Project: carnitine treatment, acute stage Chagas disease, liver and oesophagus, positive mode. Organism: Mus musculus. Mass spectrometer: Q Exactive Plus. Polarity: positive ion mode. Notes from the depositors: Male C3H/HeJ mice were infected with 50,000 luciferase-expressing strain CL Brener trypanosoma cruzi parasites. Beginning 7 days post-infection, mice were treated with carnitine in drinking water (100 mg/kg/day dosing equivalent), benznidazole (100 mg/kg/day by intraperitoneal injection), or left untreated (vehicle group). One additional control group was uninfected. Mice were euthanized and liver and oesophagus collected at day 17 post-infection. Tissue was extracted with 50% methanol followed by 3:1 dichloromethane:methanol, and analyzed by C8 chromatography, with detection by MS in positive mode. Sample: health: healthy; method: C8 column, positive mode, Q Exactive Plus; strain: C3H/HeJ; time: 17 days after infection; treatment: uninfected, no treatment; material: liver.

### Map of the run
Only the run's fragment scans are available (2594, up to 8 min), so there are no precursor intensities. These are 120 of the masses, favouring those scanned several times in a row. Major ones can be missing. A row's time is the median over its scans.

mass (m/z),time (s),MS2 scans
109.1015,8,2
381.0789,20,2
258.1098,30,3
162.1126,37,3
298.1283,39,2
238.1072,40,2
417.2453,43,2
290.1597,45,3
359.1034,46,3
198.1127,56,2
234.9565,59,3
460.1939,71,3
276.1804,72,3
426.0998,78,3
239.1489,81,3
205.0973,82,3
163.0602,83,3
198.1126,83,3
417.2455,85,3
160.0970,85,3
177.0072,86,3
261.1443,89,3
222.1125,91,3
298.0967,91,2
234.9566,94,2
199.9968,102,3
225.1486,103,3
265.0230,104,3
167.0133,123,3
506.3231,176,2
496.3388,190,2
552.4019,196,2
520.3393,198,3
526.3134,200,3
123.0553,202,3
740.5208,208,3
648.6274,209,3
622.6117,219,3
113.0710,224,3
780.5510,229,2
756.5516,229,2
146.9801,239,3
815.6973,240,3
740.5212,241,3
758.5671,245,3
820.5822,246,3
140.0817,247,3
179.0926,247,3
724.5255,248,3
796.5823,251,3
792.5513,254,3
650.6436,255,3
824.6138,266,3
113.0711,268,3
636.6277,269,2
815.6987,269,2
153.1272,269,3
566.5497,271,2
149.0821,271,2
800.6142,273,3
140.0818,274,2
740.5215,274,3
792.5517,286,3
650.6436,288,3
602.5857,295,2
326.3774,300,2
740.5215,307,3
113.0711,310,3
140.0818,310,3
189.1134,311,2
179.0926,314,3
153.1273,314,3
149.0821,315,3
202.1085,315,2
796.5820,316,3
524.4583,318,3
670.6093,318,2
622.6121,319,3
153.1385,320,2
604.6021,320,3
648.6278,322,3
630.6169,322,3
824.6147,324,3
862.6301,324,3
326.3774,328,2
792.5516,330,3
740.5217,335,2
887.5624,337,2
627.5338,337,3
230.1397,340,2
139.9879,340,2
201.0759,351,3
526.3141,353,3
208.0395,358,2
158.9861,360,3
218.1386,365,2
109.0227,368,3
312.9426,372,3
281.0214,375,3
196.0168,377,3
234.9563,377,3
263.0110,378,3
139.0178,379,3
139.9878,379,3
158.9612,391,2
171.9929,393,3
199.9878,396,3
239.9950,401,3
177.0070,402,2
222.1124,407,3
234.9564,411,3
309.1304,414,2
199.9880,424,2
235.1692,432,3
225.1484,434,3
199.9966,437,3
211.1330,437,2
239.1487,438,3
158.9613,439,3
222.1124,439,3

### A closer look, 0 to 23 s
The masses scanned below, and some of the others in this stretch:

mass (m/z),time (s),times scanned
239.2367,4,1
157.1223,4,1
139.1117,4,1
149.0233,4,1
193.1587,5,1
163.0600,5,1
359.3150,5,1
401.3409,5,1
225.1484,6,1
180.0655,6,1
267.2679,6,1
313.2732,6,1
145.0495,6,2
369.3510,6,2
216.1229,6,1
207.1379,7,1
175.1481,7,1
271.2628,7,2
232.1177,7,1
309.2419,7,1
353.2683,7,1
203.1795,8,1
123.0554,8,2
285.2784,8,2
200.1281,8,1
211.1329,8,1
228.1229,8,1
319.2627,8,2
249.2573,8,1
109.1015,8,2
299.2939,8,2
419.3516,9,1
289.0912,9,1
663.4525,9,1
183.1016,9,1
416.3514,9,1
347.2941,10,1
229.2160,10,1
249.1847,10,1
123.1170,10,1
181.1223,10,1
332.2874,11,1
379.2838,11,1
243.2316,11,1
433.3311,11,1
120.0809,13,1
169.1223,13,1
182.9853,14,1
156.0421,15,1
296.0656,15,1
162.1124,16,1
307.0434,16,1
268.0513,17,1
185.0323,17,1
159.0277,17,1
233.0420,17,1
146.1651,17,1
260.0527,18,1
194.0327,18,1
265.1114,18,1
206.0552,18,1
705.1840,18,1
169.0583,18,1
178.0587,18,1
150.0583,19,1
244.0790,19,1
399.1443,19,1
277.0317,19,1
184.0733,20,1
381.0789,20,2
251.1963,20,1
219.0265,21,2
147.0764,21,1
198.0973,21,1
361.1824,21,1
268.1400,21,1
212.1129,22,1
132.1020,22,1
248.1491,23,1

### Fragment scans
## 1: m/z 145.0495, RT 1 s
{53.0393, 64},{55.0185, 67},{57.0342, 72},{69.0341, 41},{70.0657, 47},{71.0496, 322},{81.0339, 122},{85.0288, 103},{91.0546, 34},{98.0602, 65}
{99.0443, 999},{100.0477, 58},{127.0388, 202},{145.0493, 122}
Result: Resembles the [M+H-H2O]+ spectrum of Monomethyl glutaric acid (COC(=O)CCCC(=O)O, m/z 129.0546); the precursor differs by +O. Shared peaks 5, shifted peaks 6. That gives C6H9O4+. Treat the relationship as a lead only.
Assigned peaks: 145.0493 C6H9O4+ (precursor); 127.0388 C6H7O3+ loss of H2O; 99.0443 C5H7O2+ loss of CH2O2; 85.0288 C4H5O2+ loss of C2H4O2; 81.0339 C5H5O+ loss of CH2O2 + H2O; 71.0496 C4H7O+ loss of C2H2O3; 69.0341 C4H5O+ loss of C2H4O3; 57.0342 C3H5O+ loss of C3H4O3; 55.0185 C3H3O+ loss of C3H6O3; 53.0393 C4H5+ loss of C2H4O4

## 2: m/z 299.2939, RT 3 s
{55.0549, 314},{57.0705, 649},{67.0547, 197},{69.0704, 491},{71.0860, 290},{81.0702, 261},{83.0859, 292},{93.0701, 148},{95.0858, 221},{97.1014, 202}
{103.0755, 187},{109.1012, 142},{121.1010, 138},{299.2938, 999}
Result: Likely formula C19H38O2 ([M+H]+, ion C19H39O2+). Confidence 0.98.
Assigned peaks: 299.2938 C19H39O2+ (precursor); 121.1010 C9H13+; 109.1012 C8H13+; 103.0755 C5H11O2+; 97.1014 C7H13+; 95.0858 C7H11+; 93.0701 C7H9+; 83.0859 C6H11+; 81.0702 C6H9+; 71.0860 C5H11+; 69.0704 C5H9+; 67.0547 C5H7+; 57.0705 C4H9+; 55.0549 C4H7+

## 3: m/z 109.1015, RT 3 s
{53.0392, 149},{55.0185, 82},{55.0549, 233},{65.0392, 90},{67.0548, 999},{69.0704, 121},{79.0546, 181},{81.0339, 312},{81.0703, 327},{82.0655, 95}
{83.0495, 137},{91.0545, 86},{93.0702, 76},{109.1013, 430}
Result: Ion formula C8H13+; adduct and structure open. Confidence 1.00.
Assigned peaks: 109.1013 C8H13+ (precursor); 93.0702 C7H9+ loss of CH4; 81.0703 C6H9+ loss of C2H4; 79.0546 C6H7+ loss of C2H6; 69.0704 C5H9+ loss of C3H4; 67.0548 C5H7+ loss of C3H6; 65.0392 C5H5+ loss of C3H8; 55.0549 C4H7+ loss of C4H6; 53.0392 C4H5+ loss of C4H8

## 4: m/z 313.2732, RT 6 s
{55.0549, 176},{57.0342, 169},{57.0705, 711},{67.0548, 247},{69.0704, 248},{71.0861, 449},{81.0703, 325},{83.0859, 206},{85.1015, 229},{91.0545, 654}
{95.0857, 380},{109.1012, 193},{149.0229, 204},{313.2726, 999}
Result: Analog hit: MG 22:0 | [M+H-H2O]+ | delta -84.0939 | -C6H12. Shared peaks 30, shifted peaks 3. Ion formula C19H37O3+. The link is tentative.
Assigned peaks: 313.2726 C19H37O3+ (precursor); 109.1012 C8H13+; 95.0857 C7H11+; 91.0545 C7H7+; 85.1015 C6H13+; 83.0859 C6H11+; 81.0703 C6H9+; 71.0861 C5H11+; 69.0704 C5H9+; 67.0548 C5H7+; 57.0705 C4H9+; 57.0342 C3H5O+; 55.0549 C4H7+

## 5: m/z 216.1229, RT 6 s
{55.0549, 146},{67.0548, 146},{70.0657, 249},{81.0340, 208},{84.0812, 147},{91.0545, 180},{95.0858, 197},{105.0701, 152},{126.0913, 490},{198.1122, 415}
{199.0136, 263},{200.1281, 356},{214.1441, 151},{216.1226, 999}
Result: Tentative composition C10H18NO4+. Confidence 0.70.
Assigned peaks: 216.1226 C10H18NO4+ (precursor); 198.1122 C10H16NO3+ loss of H2O; 126.0913 C7H12NO+ loss of C3H6O3; 105.0701 C8H9+; 95.0858 C7H11+; 91.0545 C7H7+; 84.0812 C5H10N+; 81.0340 C5H5O+; 70.0657 C4H8N+; 67.0548 C5H7+; 55.0549 C4H7+

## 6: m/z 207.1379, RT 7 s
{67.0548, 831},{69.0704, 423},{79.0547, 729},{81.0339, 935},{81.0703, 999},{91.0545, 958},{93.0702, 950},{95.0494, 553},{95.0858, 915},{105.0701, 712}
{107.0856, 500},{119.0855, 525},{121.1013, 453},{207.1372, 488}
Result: Level 4: C13H19O2+.
Assigned peaks: 207.1372 C13H19O2+ (precursor); 121.1013 C9H13+ loss of C4H6O2; 119.0855 C9H11+ loss of C4H8O2; 107.0856 C8H11+; 105.0701 C8H9+; 95.0858 C7H11+; 95.0494 C6H7O+; 93.0702 C7H9+; 91.0545 C7H7+; 81.0703 C6H9+; 81.0339 C5H5O+; 79.0547 C6H7+; 69.0704 C5H9+; 67.0548 C5H7+

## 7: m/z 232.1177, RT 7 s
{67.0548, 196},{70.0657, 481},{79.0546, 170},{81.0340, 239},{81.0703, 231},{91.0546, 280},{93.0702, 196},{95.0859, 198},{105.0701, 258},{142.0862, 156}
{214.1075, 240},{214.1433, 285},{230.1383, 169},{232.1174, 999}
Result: Ion formula C10H18NO5+; adduct and structure open. This ion alone may not settle the call. Confidence 0.91.
Assigned peaks: 232.1174 C10H18NO5+ (precursor); 214.1075 C10H16NO4+ loss of H2O; 142.0862 C7H12NO2+ loss of C3H6O3; 105.0701 C8H9+; 95.0859 C7H11+; 93.0702 C7H9+; 91.0546 C7H7+; 81.0703 C6H9+; 81.0340 C5H5O+; 79.0546 C6H7+; 70.0657 C4H8N+; 67.0548 C5H7+

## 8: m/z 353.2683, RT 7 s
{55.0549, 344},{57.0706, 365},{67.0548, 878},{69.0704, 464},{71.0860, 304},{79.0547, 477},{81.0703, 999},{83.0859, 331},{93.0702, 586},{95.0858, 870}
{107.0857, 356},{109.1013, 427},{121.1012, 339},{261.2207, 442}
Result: [M+H]+ of MG 18:3, C21H36O4. Confidence 0.92.
Assigned peaks: 261.2207 C18H29O+ loss of C3H8O3; 121.1012 C9H13+; 109.1013 C8H13+; 107.0857 C8H11+; 95.0858 C7H11+; 93.0702 C7H9+; 83.0859 C6H11+; 81.0703 C6H9+; 79.0547 C6H7+; 71.0860 C5H11+; 69.0704 C5H9+; 67.0548 C5H7+; 57.0706 C4H9+; 55.0549 C4H7+

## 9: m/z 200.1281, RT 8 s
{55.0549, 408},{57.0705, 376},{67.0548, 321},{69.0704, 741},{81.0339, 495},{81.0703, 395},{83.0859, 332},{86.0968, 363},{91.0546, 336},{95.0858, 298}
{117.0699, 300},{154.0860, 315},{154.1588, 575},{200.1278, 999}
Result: Ion formula C10H18NO3+; adduct and structure open. Confidence 0.91.
Assigned peaks: 200.1278 C10H18NO3+ (precursor); 154.0860 C8H12NO2+ loss of C2H6O; 117.0699 C9H9+; 95.0858 C7H11+; 91.0546 C7H7+; 83.0859 C6H11+; 81.0703 C6H9+; 81.0339 C5H5O+; 69.0704 C5H9+; 67.0548 C5H7+; 57.0705 C4H9+; 55.0549 C4H7+

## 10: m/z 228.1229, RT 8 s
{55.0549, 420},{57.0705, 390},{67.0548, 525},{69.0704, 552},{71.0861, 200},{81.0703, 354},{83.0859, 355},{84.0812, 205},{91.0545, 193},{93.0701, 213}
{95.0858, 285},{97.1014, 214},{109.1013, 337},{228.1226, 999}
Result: Ion formula C11H18NO4+; adduct and structure open. Confidence 0.92.
Assigned peaks: 228.1226 C11H18NO4+ (precursor); 109.1013 C8H13+; 97.1014 C7H13+; 95.0858 C7H11+; 93.0701 C7H9+; 91.0545 C7H7+; 83.0859 C6H11+; 81.0703 C6H9+; 71.0861 C5H11+; 69.0704 C5H9+; 67.0548 C5H7+; 57.0705 C4H9+; 55.0549 C4H7+

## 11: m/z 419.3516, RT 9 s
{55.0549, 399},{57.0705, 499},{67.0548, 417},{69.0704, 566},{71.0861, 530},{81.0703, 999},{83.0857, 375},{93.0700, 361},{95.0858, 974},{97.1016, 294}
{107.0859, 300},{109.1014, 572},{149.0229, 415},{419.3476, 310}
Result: Likely formula C27H46O3 ([M+H]+, ion C27H47O3+). Confidence 0.96. Likely class: Steroids and steroid derivatives.
Assigned peaks: 109.1014 C8H13+; 107.0859 C8H11+; 97.1016 C7H13+; 95.0858 C7H11+; 93.0700 C7H9+; 83.0857 C6H11+; 81.0703 C6H9+; 71.0861 C5H11+; 69.0704 C5H9+; 67.0548 C5H7+; 57.0705 C4H9+; 55.0549 C4H7+
Ranked candidates for C27H46O3 [M+H]+: 0.12 7alpha,25-dihydroxycholesterol, CC(CCCC(C)(C)O)C1CCC2C3C(O)C=C4CC(O)CCC4(C)C3CCC12C; 0.11 cholestan-6-oxo-3,5-diol (LMST01010126), CC(C)CCCC(C)C1CCC2C3CC(=O)C4(O)CC(O)CCC4(C)C3CCC12C; 0.05 CC(C)CCCC(C)C1CCC2C3C=CC4(OO)CC(O)CCC4(C)C3CCC12C; 0.05 cholest-5-ene-3beta,7alpha,26-triol, CC(CO)CCCC(C)C1CCC2C3C(O)C=C4CC(O)CCC4(C)C3CCC12C; 0.05 CC(C)CCCC(C)C1CCC2C3C(O)C=C4CC(O)C(O)CC4(C)C3CCC12C; 0.62 none of these

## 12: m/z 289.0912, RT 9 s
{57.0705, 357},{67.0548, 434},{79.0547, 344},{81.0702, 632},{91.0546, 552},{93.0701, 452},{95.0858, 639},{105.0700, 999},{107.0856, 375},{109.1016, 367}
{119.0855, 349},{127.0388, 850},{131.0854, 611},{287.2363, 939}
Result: Ion formula C12H17O8+; adduct and structure open. Confidence 0.94.
Assigned peaks: 131.0854 C10H11+; 127.0388 C6H7O3+; 119.0855 C9H11+; 109.1016 C8H13+; 107.0856 C8H11+; 105.0700 C8H9+; 95.0858 C7H11+; 93.0701 C7H9+; 91.0546 C7H7+; 81.0702 C6H9+; 79.0547 C6H7+; 67.0548 C5H7+; 57.0705 C4H9+

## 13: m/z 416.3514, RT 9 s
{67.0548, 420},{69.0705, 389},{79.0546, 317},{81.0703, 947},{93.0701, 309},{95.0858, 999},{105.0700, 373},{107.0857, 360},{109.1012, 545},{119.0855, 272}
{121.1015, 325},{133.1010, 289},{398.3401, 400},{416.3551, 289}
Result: Ion formula C27H46NO2+; adduct and structure open. Confidence 1.00.
Assigned peaks: 416.3551 C27H46NO2+ (precursor); 133.1010 C10H13+; 121.1015 C9H13+; 119.0855 C9H11+; 109.1012 C8H13+; 107.0857 C8H11+; 105.0700 C8H9+; 95.0858 C7H11+; 93.0701 C7H9+; 81.0703 C6H9+; 79.0546 C6H7+; 69.0705 C5H9+; 67.0548 C5H7+

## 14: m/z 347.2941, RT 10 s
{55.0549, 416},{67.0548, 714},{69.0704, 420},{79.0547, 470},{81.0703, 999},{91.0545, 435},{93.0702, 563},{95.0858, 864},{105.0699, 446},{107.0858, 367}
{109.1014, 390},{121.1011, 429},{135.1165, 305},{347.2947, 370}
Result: Ion formula C23H39O2+; adduct and structure open. Confidence 0.99.
Assigned peaks: 347.2947 C23H39O2+ (precursor); 135.1165 C10H15+; 121.1011 C9H13+; 109.1014 C8H13+; 107.0858 C8H11+; 105.0699 C8H9+; 95.0858 C7H11+; 93.0702 C7H9+; 91.0545 C7H7+; 81.0703 C6H9+; 79.0547 C6H7+; 69.0704 C5H9+; 67.0548 C5H7+; 55.0549 C4H7+

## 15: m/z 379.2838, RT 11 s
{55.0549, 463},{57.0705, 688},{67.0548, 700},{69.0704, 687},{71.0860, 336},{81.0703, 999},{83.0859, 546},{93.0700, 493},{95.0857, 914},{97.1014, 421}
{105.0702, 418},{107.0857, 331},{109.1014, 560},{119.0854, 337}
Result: Ion formula C23H39O4+; adduct and structure open. Confidence 1.00.
Assigned peaks: 119.0854 C9H11+; 109.1014 C8H13+; 107.0857 C8H11+; 105.0702 C8H9+; 97.1014 C7H13+; 95.0857 C7H11+; 93.0700 C7H9+; 83.0859 C6H11+; 81.0703 C6H9+; 71.0860 C5H11+; 69.0704 C5H9+; 67.0548 C5H7+; 57.0705 C4H9+; 55.0549 C4H7+

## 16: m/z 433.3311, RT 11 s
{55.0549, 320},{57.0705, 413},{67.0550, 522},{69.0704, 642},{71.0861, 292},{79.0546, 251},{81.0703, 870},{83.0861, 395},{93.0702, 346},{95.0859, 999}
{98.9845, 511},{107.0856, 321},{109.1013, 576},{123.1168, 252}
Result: Ion formula C27H45O4+; adduct and structure open. Confidence 1.00.
Assigned peaks: 123.1168 C9H15+; 109.1013 C8H13+; 107.0856 C8H11+; 95.0859 C7H11+; 93.0702 C7H9+; 83.0861 C6H11+; 81.0703 C6H9+; 79.0546 C6H7+; 71.0861 C5H11+; 69.0704 C5H9+; 67.0550 C5H7+; 57.0705 C4H9+; 55.0549 C4H7+

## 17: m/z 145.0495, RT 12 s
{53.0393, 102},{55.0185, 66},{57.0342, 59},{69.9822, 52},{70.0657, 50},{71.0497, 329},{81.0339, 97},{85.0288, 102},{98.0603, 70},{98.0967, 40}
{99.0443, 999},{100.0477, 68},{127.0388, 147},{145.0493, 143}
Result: Level 3: related to the [M+H-H2O]+ ion of Monomethyl glutaric acid, COC(=O)CCCC(=O)O, with +O (+15.9949 Da). 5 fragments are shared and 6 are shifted. Ion formula C6H9O4+. The scaffold is a hypothesis.
Assigned peaks: 145.0493 C6H9O4+ (precursor); 127.0388 C6H7O3+ loss of H2O; 99.0443 C5H7O2+ loss of CH2O2; 85.0288 C4H5O2+ loss of C2H4O2; 81.0339 C5H5O+ loss of CH2O2 + H2O; 71.0497 C4H7O+ loss of C2H2O3; 57.0342 C3H5O+ loss of C3H4O3; 55.0185 C3H3O+ loss of C3H6O3; 53.0393 C4H5+ loss of C2H4O4

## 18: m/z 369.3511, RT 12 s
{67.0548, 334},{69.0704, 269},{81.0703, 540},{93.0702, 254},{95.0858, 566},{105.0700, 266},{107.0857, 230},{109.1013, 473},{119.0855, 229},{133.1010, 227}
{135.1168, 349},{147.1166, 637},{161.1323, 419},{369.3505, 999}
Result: Ion formula C27H45+; adduct and structure open. Confidence 1.00. Likely class: Steroids and steroid derivatives.
Assigned peaks: 369.3505 C27H45+ (precursor); 161.1323 C12H17+; 147.1166 C11H15+; 135.1168 C10H15+; 133.1010 C10H13+; 119.0855 C9H11+; 109.1013 C8H13+; 107.0857 C8H11+; 105.0700 C8H9+; 95.0858 C7H11+; 93.0702 C7H9+; 81.0703 C6H9+; 69.0704 C5H9+; 67.0548 C5H7+

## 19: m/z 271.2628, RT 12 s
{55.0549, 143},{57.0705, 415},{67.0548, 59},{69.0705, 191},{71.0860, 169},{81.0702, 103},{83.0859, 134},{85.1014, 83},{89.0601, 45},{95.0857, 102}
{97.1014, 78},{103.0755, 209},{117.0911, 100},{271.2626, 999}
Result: Likely formula C17H34O2 ([M+H]+, ion C17H35O2+). Confidence 0.97.
Assigned peaks: 271.2626 C17H35O2+ (precursor); 117.0911 C6H13O2+; 103.0755 C5H11O2+; 97.1014 C7H13+; 95.0857 C7H11+; 85.1014 C6H13+; 83.0859 C6H11+; 81.0702 C6H9+; 71.0860 C5H11+; 69.0705 C5H9+; 67.0548 C5H7+; 57.0705 C4H9+; 55.0549 C4H7+
Ranked candidates for C17H34O2 [M+H]+: 0.21 Methyl hexadecanoate, CCCCCCCCCCCCCCCC(=O)OC; 0.79 none of these

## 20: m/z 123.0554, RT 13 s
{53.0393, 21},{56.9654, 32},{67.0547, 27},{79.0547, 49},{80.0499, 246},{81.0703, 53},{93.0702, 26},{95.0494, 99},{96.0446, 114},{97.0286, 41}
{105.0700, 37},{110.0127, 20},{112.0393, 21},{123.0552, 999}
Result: Tentatively Nicotinamide, NC(=O)c1cccnc1 or a related isomer (C6H6N2O, [M+H]+). Confidence 0.65.
Assigned peaks: 123.0552 C6H7N2O+ (precursor); 96.0446 C5H6NO+ loss of HCN; 80.0499 C5H6N+ loss of HNCO; 67.0547 C5H7+ loss of CN2O; 53.0393 C4H5+ loss of C2H2N2O
Ranked candidates for C6H6N2O [M+H]+: 0.43 Nicotinamide, NC(=O)c1cccnc1; 0.57 none of these

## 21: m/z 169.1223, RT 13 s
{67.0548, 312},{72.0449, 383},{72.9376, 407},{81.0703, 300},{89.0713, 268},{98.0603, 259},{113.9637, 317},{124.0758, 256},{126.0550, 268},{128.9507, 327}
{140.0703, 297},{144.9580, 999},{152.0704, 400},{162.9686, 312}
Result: By mass alone: 98.0603 C5H8NO+, 81.0703 C6H9+, 67.0548 C5H7+.

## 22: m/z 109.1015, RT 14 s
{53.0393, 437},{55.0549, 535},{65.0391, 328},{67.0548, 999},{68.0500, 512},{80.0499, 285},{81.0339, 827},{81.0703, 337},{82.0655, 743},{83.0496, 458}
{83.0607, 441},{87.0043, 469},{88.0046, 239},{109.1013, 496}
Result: Ion formula C8H13+; adduct and structure open. A better scan would help confirm this. Some main peaks are unassigned, so the spectrum may be mixed.

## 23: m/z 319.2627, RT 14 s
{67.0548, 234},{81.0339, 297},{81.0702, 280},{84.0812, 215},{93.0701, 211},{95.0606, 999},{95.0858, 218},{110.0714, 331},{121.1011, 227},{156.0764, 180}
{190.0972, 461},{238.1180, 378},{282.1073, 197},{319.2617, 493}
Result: By mass alone: 121.1011 C9H13+, 110.0714 C5H8N3+, 95.0858 C7H11+, 95.0606 C5H7N2+, 93.0701 C7H9+, 84.0812 C5H10N+, 81.0702 C6H9+, 81.0339 C5H5O+, 67.0548 C5H7+.

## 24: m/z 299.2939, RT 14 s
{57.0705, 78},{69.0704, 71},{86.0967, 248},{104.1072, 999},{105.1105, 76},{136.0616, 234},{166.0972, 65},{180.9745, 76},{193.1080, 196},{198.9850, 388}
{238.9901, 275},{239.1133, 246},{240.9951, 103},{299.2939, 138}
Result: By mass alone: 86.0967 C5H12N+, 69.0704 C5H9+, 57.0705 C4H9+.

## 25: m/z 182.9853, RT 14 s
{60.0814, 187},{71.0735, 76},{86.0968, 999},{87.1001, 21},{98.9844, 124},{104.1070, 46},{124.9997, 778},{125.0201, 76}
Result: Likely iron adduct ion: FeC5H7N2O2+. A better scan would help confirm this. Confidence 0.91.

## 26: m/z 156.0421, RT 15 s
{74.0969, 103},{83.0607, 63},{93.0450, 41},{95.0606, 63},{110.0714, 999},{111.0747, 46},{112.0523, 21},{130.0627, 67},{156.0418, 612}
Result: Not annotated.

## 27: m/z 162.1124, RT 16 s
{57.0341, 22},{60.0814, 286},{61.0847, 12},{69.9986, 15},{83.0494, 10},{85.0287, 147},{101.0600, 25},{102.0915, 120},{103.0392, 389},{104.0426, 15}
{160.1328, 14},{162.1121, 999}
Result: Ion formula C7H16NO3+; adduct and structure open. Confidence 1.00.
Assigned peaks: 162.1121 C7H16NO3+ (precursor); 103.0392 C4H7O3+ loss of C3H9N; 102.0915 C5H12NO+ loss of C2H4O2; 101.0600 C5H9O2+ loss of C2H7NO; 85.0287 C4H5O2+; 60.0814 C3H10N+; 57.0341 C3H5O+

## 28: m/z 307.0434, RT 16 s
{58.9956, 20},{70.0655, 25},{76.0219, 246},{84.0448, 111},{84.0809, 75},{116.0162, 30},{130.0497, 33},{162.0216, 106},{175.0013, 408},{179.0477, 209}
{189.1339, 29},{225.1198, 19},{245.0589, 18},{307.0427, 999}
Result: Likely Inosine, O=c1nc[nH]c2c1ncn2C1OC(CO)C(O)C1O (C10H12N4O5, [M+K]+). This ion alone may not settle the call. Confidence 0.75.
Assigned peaks: 307.0427 C10H12KN4O5+ (precursor); 179.0477 C8H12KO2+; 130.0497 C5H8NO3+; 84.0809 C5H10N+; 84.0448 C4H6NO+; 70.0655 C4H8N+

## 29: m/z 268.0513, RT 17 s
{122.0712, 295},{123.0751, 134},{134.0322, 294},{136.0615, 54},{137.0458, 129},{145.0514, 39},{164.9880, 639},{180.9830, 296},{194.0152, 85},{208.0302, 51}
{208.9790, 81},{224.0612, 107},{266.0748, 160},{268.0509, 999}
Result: Likely Ergothioneine, C[N+](C)(C)C(Cc1cnc([S-])[nH]1)C(=O)O (C9H15N3O2S, [M+K]+). This ion alone may not settle the call. Confidence 0.72.
Assigned peaks: 268.0509 C9H15KN3O2S+ (precursor); 224.0612 C8H15KN3S+ loss of CO2; 208.9790 C6H6KN2O2S+ (*C(Cc1cnc([S-])[nH]1)C(=O)O); 208.0302 C7H11KN3S+ loss of C2H4O2; 194.0152 C6H9KN3S+ loss of C3H6O2; 180.9830 C5H6KN2OS+ loss of C4H9NO; 164.9880 C5H6KN2S+; 122.0712 C6H8N3+

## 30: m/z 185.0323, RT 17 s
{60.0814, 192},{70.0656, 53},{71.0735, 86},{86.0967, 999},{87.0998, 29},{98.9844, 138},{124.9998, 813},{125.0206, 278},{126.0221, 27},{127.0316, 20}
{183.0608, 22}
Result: Ion formula C5H10KN2O3+; adduct and structure open. This ion alone may not settle the call.

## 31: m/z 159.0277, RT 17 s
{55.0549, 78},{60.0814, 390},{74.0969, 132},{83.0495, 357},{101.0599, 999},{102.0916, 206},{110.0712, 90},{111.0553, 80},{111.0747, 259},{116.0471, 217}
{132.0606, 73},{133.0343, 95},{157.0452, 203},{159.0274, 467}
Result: By mass alone: 83.0495 C5H7O+, 55.0549 C4H7+.

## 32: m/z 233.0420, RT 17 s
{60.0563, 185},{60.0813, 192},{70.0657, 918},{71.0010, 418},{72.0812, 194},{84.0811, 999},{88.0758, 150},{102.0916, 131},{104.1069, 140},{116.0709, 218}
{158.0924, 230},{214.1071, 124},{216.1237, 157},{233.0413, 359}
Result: By mass alone: 116.0709 C5H10NO2+, 88.0758 C4H10NO+, 84.0811 C5H10N+, 72.0812 C4H10N+.

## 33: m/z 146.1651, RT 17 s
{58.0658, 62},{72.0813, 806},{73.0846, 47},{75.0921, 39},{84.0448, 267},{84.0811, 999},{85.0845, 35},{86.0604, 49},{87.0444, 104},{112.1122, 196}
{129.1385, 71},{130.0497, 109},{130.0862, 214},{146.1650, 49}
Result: Ion formula C7H20N3+; adduct and structure open. Some main peaks are unassigned, so the spectrum may be mixed.

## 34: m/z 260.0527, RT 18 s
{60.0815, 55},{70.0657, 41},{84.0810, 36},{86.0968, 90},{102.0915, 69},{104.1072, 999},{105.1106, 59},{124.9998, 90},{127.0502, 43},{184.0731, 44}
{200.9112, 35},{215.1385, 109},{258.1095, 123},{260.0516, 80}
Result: Formula candidates: C6H15NO8P+, score 0.34. By mass alone: 104.1072 C5H14NO+, 60.0815 C3H10N+.

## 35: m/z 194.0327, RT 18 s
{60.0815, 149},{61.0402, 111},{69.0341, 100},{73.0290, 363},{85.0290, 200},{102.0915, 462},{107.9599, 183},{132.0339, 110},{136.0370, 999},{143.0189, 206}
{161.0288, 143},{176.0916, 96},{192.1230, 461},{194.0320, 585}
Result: Tentative composition C6H9KN3O2+. This ion alone may not settle the call.

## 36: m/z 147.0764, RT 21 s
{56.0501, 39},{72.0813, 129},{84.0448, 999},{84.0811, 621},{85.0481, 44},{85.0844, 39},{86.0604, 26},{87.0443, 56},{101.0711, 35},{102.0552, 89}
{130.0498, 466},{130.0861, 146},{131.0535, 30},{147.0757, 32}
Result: Likely Glutamine, NC(=O)CCC(N)C(=O)O (C5H10N2O3, [M+H]+). Confidence 0.89.
Assigned peaks: 147.0757 C5H11N2O3+ (precursor); 130.0498 C5H8NO3+ loss of NH3; 102.0552 C4H8NO2+ loss of CH3NO; 87.0443 C4H7O2+ loss of CH4N2O; 84.0448 C4H6NO+ loss of CH5NO2; 72.0813 C4H10N+ loss of CHNO3
Ranked candidates for C5H10N2O3 [M+H]+: 0.89 Glutamine, NC(=O)CCC(N)C(=O)O; 0.11 none of these

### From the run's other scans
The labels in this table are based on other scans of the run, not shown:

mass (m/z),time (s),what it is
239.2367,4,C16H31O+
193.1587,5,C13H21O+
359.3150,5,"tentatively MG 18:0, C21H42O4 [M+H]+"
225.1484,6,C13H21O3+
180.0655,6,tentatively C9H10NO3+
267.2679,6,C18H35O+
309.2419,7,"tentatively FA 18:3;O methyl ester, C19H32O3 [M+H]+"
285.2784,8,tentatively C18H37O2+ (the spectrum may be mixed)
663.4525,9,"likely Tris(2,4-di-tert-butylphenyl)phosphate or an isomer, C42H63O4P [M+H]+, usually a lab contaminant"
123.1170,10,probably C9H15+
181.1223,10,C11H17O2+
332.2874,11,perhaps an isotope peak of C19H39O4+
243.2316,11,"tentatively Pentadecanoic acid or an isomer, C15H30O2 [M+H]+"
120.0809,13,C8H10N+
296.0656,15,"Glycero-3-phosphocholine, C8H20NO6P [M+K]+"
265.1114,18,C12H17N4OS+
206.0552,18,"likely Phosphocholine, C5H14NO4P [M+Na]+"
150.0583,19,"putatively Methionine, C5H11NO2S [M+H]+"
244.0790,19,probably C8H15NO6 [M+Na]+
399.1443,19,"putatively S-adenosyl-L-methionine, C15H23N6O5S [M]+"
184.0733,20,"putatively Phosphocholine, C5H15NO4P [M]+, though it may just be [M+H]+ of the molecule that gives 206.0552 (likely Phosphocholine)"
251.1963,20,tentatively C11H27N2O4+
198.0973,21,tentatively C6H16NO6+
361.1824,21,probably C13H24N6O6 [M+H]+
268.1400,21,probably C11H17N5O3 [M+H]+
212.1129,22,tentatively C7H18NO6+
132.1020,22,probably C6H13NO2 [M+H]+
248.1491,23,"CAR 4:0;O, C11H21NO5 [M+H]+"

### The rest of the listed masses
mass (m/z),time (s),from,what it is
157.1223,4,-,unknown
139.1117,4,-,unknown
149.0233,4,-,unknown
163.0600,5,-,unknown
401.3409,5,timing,probably [M+H-H2O]+ of the molecule that gives 419.3516 (C27H46O3)
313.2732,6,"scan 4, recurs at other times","C19H37O3+ (perhaps background, or a peak's tail)"
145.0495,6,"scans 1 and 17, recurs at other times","C6H9O4+ (perhaps background, or a peak's tail)"
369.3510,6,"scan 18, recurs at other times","C27H45+ (perhaps background, or a peak's tail)"
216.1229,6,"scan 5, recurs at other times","tentatively C10H18NO4+ (perhaps background, or a peak's tail)"
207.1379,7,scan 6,C13H19O2+
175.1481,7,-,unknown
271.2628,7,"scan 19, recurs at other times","probably C17H34O2 [M+H]+ (perhaps background, or a peak's tail)"
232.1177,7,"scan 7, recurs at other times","probably C10H18NO5+ (perhaps background, or a peak's tail)"
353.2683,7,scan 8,"MG 18:3, C21H36O4 [M+H]+"
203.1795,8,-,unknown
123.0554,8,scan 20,"tentatively Nicotinamide or an isomer, C6H6N2O [M+H]+"
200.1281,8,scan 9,C10H18NO3+
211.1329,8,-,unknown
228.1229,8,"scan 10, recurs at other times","C11H18NO4+ (perhaps background, or a peak's tail)"
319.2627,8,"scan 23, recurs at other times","unknown (perhaps background, or a peak's tail)"
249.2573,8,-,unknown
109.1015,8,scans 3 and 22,C8H13+
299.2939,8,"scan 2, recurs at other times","probably C19H38O2 [M+H]+ (perhaps background, or a peak's tail)"
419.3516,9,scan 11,probably C27H46O3 [M+H]+
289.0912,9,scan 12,C12H17O8+
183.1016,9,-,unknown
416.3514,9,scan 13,C27H46NO2+
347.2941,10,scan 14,C23H39O2+
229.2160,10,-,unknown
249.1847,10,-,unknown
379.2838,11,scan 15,C23H39O4+
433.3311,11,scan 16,C27H45O4+
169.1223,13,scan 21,unknown
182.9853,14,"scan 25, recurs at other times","probably an iron adduct ion (perhaps background, or a peak's tail)"
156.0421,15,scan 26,unknown
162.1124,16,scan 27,C7H16NO3+
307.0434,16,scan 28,"likely Inosine, C10H12N4O5 [M+K]+"
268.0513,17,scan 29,"likely Ergothioneine, C9H15N3O2S [M+K]+"
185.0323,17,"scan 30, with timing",probably [M+K]+ of the molecule that gives 147.0764 (likely Glutamine)
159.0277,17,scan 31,unknown
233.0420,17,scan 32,unknown
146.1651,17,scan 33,probably C7H20N3+ (the spectrum may be mixed)
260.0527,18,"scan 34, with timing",probably [M+K]+ of the molecule that gives 244.0790 (C8H15NO6)
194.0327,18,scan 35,tentatively C6H9KN3O2+
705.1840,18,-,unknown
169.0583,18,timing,probably [M+Na]+ of the molecule that gives 147.0764 (likely Glutamine)
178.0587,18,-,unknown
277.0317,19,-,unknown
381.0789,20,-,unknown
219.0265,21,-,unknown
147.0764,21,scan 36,"likely Glutamine, C5H10N2O3 [M+H]+"

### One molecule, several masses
- At 9 s, 2 masses probably come from one molecule, C27H46O3: 419.3516 [M+H]+ and 401.3409 [M+H-H2O]+.
- At 19 s, 2 masses probably come from one molecule, C8H15NO6: 244.0790 [M+Na]+ and 260.0527 [M+K]+.
- At 21 s, 3 masses probably come from one molecule, likely Glutamine (C5H10N2O3): 147.0764 [M+H]+, 169.0583 [M+Na]+ and 185.0323 [M+K]+.